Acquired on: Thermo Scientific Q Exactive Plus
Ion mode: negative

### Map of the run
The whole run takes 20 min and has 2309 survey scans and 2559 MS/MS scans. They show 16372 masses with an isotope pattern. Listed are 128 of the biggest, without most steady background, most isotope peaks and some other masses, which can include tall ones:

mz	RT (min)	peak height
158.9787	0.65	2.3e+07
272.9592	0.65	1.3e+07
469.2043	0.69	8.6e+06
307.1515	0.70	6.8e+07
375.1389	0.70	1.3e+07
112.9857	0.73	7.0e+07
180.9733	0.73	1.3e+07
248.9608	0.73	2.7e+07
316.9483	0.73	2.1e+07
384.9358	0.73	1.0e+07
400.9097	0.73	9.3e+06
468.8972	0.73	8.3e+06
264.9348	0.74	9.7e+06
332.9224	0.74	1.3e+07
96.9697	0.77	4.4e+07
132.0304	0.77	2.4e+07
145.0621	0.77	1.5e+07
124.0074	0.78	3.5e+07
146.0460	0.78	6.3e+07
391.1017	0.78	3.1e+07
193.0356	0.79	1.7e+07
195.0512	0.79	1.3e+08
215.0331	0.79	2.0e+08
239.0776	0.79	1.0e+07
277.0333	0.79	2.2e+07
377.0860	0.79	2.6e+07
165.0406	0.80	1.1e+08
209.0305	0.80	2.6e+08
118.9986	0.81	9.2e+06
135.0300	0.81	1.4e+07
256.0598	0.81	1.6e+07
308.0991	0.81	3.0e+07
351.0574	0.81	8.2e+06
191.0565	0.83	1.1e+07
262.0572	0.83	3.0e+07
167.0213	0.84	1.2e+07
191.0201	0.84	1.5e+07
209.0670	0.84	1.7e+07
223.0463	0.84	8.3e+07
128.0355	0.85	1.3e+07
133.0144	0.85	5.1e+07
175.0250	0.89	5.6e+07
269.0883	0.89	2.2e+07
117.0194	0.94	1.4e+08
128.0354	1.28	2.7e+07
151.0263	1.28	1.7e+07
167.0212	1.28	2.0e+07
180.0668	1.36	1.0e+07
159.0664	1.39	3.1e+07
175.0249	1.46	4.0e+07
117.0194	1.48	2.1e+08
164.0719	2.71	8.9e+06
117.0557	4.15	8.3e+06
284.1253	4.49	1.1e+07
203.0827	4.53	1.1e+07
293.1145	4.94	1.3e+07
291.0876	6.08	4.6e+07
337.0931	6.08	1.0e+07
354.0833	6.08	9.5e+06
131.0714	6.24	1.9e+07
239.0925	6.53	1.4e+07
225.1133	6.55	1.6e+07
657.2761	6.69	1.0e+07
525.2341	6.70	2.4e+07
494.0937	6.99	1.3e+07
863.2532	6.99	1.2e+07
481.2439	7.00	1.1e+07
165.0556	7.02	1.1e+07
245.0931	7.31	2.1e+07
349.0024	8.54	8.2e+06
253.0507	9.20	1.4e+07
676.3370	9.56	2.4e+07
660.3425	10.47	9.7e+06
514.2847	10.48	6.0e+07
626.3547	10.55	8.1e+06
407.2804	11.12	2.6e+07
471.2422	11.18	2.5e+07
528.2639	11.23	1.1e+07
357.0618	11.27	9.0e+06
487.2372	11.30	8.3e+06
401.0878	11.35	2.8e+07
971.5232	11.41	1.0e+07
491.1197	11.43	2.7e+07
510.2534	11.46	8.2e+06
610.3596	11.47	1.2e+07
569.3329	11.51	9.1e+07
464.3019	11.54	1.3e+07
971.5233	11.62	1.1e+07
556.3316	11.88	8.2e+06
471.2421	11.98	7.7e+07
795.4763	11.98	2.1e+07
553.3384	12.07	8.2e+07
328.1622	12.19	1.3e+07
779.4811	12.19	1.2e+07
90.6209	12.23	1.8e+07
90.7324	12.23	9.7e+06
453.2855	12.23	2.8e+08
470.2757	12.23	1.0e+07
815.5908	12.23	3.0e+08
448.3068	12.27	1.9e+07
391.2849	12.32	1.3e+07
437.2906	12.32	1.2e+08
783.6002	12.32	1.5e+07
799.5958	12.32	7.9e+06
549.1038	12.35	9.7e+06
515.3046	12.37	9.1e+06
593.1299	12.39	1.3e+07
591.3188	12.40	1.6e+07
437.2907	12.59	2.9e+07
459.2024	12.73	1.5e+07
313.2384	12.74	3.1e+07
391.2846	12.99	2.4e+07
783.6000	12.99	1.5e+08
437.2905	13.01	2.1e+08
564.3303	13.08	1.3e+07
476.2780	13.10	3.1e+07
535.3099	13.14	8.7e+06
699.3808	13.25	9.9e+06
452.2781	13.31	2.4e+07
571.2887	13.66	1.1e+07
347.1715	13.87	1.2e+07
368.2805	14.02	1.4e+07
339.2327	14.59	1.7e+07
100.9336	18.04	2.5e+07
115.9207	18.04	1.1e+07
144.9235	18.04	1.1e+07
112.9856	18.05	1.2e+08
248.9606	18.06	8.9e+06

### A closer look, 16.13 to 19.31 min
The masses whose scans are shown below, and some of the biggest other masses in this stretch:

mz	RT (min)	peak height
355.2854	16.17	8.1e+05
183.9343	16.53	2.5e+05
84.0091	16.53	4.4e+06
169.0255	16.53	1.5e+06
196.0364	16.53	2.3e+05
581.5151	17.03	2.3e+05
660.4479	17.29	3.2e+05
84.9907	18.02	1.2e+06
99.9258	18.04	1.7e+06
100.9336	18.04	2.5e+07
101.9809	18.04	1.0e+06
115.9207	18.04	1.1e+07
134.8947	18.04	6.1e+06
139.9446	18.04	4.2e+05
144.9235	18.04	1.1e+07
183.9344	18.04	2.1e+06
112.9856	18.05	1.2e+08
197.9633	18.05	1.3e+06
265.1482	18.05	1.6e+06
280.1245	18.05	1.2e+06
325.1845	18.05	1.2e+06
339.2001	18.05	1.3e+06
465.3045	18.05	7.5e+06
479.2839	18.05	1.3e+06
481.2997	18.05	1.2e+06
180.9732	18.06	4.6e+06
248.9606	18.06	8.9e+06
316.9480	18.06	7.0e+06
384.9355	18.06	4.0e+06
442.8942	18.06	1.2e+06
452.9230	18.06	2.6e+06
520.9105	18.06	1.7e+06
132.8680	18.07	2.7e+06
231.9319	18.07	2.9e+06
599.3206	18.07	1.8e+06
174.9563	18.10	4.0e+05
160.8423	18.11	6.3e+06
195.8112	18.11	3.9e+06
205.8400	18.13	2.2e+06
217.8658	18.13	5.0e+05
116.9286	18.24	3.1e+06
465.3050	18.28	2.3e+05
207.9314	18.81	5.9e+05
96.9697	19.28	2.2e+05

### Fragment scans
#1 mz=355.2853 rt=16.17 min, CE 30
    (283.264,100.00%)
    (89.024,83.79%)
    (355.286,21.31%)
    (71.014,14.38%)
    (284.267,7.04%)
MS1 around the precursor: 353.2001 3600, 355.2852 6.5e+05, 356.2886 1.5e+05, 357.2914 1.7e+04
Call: Tentatively FAHFA 18:0/3:0, CCCCCCCCCCCCCCCCCC(=O)OC(C)C(=O)O or a related isomer (C21H40O4, [M-H]-). Likely class: Fatty Acyls.
Possible structures for C21H40O4 [M-H]- (probability):
45% FAHFA 18:0/3:0, CCCCCCCCCCCCCCCCCC(=O)OC(C)C(=O)O
55% not listed
Peak assignments:
355.286: C21H39O4- (precursor)
283.264: C18H35O2- loss of C3H4O2
89.024: C3H5O3-
71.014: C3H3O2-

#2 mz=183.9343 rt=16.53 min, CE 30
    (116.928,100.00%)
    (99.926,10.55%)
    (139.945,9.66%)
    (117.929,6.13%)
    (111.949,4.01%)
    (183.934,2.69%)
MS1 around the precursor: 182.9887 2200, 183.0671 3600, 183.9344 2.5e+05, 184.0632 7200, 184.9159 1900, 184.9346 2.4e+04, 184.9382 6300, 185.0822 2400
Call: Reads as inorganic or metal-containing ion.

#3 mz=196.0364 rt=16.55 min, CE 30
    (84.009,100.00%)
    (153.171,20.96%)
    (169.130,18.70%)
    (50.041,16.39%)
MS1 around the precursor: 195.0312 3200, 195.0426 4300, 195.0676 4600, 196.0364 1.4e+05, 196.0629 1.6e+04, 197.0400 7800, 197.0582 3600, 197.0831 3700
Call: C7H6N3O4-; most likely C7H7N3O4 as [M-H]-. No structure assigned.
Possible structures for C7H7N3O4 [M-H]- (probability):
26% nihydrazone, CC(=O)NN=Cc1ccc([N+](=O)[O-])o1
4% 4-amino-2,6-dinitrotoluene, Cc1c([N+](=O)[O-])cc(N)cc1[N+](=O)[O-]
70% not listed
Peak assignments:
84.009: C3H2NO2-

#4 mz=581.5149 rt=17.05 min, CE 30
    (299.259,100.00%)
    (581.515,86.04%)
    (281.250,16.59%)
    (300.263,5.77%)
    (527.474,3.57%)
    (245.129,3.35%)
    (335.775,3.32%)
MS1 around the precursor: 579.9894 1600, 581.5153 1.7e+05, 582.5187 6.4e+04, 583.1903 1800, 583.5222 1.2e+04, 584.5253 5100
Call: Tentatively 12-(7-hydroxyoctadecanoyloxy)octadecanoic acid, CCCCCCCCCCCC(O)CCCCCC(=O)OC(CCCCCC)CCCCCCCCCCC(=O)O or a related isomer (C36H70O5, [M-H]-). Likely class: Fatty Acyls.
Peak assignments:
581.515: C36H69O5- (precursor)
299.259: C18H35O3-

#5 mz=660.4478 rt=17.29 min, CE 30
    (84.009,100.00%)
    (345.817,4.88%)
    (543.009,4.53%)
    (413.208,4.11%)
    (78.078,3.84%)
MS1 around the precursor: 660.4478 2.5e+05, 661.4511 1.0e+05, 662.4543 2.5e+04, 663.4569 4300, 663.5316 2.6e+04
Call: No confident formula. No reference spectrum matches.

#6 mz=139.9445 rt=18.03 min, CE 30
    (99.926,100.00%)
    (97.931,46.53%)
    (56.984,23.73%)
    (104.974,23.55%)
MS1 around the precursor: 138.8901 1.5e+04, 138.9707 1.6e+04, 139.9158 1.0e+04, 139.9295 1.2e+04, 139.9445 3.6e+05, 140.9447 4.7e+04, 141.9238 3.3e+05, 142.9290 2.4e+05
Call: Reads as inorganic or metal-containing ion.

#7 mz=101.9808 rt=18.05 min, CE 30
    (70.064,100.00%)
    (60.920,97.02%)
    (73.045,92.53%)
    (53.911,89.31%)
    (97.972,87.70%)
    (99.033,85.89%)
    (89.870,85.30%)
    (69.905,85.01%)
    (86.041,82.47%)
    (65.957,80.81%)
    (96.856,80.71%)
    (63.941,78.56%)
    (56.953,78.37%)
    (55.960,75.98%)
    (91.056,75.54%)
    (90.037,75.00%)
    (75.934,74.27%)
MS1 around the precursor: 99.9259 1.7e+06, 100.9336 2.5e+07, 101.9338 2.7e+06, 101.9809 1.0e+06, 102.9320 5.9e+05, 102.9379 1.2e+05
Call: Reads as inorganic or metal-containing ion. The spectrum may be mixed.

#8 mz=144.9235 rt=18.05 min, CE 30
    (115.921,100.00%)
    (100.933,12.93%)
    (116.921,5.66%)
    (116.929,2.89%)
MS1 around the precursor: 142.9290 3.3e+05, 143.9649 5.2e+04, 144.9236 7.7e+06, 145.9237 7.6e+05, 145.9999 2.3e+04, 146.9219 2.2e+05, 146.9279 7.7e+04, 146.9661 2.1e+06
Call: Reads as inorganic or metal-containing ion.

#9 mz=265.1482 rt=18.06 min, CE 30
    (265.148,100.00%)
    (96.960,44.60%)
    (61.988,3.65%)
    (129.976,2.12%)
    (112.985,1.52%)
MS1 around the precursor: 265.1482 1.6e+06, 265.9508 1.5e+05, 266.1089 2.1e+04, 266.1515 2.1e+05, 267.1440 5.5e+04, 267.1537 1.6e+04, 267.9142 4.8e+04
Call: [M-H]- of C12H26O4S; probably Dodecyl sulfate, CCCCCCCCCCCCOS(=O)(=O)O or a near isomer. Likely class: Organic sulfuric acids and derivatives.
Peak assignments:
265.148: C12H25O4S- (precursor)
96.960: HO4S-

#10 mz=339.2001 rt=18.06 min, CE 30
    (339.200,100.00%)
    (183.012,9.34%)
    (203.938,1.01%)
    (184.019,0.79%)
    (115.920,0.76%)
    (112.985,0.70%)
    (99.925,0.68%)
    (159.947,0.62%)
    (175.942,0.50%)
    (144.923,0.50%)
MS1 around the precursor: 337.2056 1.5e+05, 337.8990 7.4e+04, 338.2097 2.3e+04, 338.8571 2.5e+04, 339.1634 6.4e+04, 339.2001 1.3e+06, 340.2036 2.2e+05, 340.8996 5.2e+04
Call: Best ion formula, uncertain: C19H31O3S-.
Possible structures for C19H32O3S [M-H]- (probability):
11% 4-tridecan-3-ylbenzenesulfonic acid, CCCCCCCCCCC(CC)c1ccc(S(=O)(=O)O)cc1
4% 4-tridecylbenzenesulfonic acid, CCCCCCCCCCCCCc1ccc(S(=O)(=O)O)cc1
4% 4-(5-methyldodecan-3-yl)benzenesulfonic acid, CCCCCCCC(C)CC(CC)c1ccc(S(=O)(=O)O)cc1
81% not listed
Peak assignments:
339.200: C19H31O3S- (precursor)
183.012: C8H7O3S-

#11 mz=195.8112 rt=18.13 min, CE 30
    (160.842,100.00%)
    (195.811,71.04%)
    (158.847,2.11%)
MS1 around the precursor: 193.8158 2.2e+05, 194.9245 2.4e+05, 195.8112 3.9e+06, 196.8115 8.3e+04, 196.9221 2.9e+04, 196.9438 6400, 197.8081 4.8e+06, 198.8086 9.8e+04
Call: Reads as inorganic or metal-containing ion.

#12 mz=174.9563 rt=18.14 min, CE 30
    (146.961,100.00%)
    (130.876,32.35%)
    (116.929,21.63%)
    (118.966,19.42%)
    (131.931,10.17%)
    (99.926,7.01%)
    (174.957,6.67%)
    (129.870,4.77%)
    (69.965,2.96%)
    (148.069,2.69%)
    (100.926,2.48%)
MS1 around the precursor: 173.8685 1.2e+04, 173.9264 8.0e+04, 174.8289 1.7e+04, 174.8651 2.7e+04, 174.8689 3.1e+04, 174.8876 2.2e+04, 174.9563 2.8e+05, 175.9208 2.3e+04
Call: Reads as inorganic or metal-containing ion.

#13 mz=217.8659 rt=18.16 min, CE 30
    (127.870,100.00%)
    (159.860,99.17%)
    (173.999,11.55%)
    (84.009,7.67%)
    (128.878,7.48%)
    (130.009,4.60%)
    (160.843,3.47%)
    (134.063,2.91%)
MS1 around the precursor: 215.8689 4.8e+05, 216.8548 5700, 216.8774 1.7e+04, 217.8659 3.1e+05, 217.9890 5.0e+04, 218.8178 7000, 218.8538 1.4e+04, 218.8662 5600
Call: Reads as inorganic or metal-containing ion.

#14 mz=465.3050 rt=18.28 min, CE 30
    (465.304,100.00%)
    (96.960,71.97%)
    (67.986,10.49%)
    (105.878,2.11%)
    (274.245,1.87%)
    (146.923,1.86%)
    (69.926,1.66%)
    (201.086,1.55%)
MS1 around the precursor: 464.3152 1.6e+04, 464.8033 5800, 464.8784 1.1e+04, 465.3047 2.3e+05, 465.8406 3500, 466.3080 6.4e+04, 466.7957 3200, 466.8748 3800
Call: Ion formula C27H45O4S-; adduct and structure open. Likely class: Steroids and steroid derivatives.
Peak assignments:
465.304: C27H45O4S- (precursor)
96.960: HO4S-

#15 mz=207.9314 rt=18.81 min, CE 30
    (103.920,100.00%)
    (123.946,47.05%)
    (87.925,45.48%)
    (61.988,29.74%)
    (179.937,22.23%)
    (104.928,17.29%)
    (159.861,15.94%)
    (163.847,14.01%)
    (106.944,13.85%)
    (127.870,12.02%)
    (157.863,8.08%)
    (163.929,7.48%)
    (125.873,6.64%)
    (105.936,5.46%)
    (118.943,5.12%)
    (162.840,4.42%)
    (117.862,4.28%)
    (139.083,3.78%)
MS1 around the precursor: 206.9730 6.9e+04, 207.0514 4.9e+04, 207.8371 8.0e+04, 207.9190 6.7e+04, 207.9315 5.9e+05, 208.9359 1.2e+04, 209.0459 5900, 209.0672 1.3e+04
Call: Reads as inorganic or metal-containing ion.

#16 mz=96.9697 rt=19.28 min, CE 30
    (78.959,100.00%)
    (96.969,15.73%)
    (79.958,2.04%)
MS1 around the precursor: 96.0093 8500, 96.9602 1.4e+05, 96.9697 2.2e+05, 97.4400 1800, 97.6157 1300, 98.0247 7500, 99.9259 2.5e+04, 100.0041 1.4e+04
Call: Reads as inorganic or metal-containing ion.

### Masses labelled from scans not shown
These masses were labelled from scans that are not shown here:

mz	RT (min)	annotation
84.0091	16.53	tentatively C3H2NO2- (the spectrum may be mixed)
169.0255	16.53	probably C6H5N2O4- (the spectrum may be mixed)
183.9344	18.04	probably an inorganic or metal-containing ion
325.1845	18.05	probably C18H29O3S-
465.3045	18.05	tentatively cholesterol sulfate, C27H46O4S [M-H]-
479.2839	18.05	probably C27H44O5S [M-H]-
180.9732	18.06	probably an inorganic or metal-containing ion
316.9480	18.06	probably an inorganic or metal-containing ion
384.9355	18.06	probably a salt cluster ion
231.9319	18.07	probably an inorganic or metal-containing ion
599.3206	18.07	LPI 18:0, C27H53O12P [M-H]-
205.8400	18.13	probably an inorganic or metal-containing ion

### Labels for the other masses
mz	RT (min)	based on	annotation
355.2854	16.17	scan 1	tentatively FAHFA 18:0/3:0 or an isomer, C21H40O4 [M-H]-
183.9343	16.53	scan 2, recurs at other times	probably an inorganic or metal-containing ion (perhaps background, or a peak's tail)
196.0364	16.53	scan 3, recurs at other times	probably C7H7N3O4 [M-H]- (perhaps background, or a peak's tail)
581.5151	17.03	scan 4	tentatively 12-(7-hydroxyoctadecanoyloxy)octadecanoic acid or an isomer, C36H70O5 [M-H]-
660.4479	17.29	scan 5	unassigned
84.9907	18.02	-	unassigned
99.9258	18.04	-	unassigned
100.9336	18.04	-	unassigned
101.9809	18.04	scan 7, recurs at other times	probably an inorganic or metal-containing ion (perhaps background, or a peak's tail)
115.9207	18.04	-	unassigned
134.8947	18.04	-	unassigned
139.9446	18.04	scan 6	probably an inorganic or metal-containing ion
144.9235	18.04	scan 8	probably an inorganic or metal-containing ion
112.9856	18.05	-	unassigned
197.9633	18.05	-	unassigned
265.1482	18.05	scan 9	likely Dodecyl sulfate or an isomer, C12H26O4S [M-H]-, usually a lab contaminant
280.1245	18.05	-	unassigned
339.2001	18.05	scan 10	tentatively C19H31O3S-
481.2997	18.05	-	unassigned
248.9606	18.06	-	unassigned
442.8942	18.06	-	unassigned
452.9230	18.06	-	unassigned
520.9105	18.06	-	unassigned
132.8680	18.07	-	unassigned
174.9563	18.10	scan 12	probably an inorganic or metal-containing ion
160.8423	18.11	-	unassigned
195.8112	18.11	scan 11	probably an inorganic or metal-containing ion
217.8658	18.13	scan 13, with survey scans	probably an isotope peak of 215.8688
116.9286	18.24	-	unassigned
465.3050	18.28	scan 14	C27H45O4S-
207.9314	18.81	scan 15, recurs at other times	probably an inorganic or metal-containing ion (perhaps background, or a peak's tail)
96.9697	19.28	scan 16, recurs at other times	probably an inorganic or metal-containing ion (perhaps background, or a peak's tail)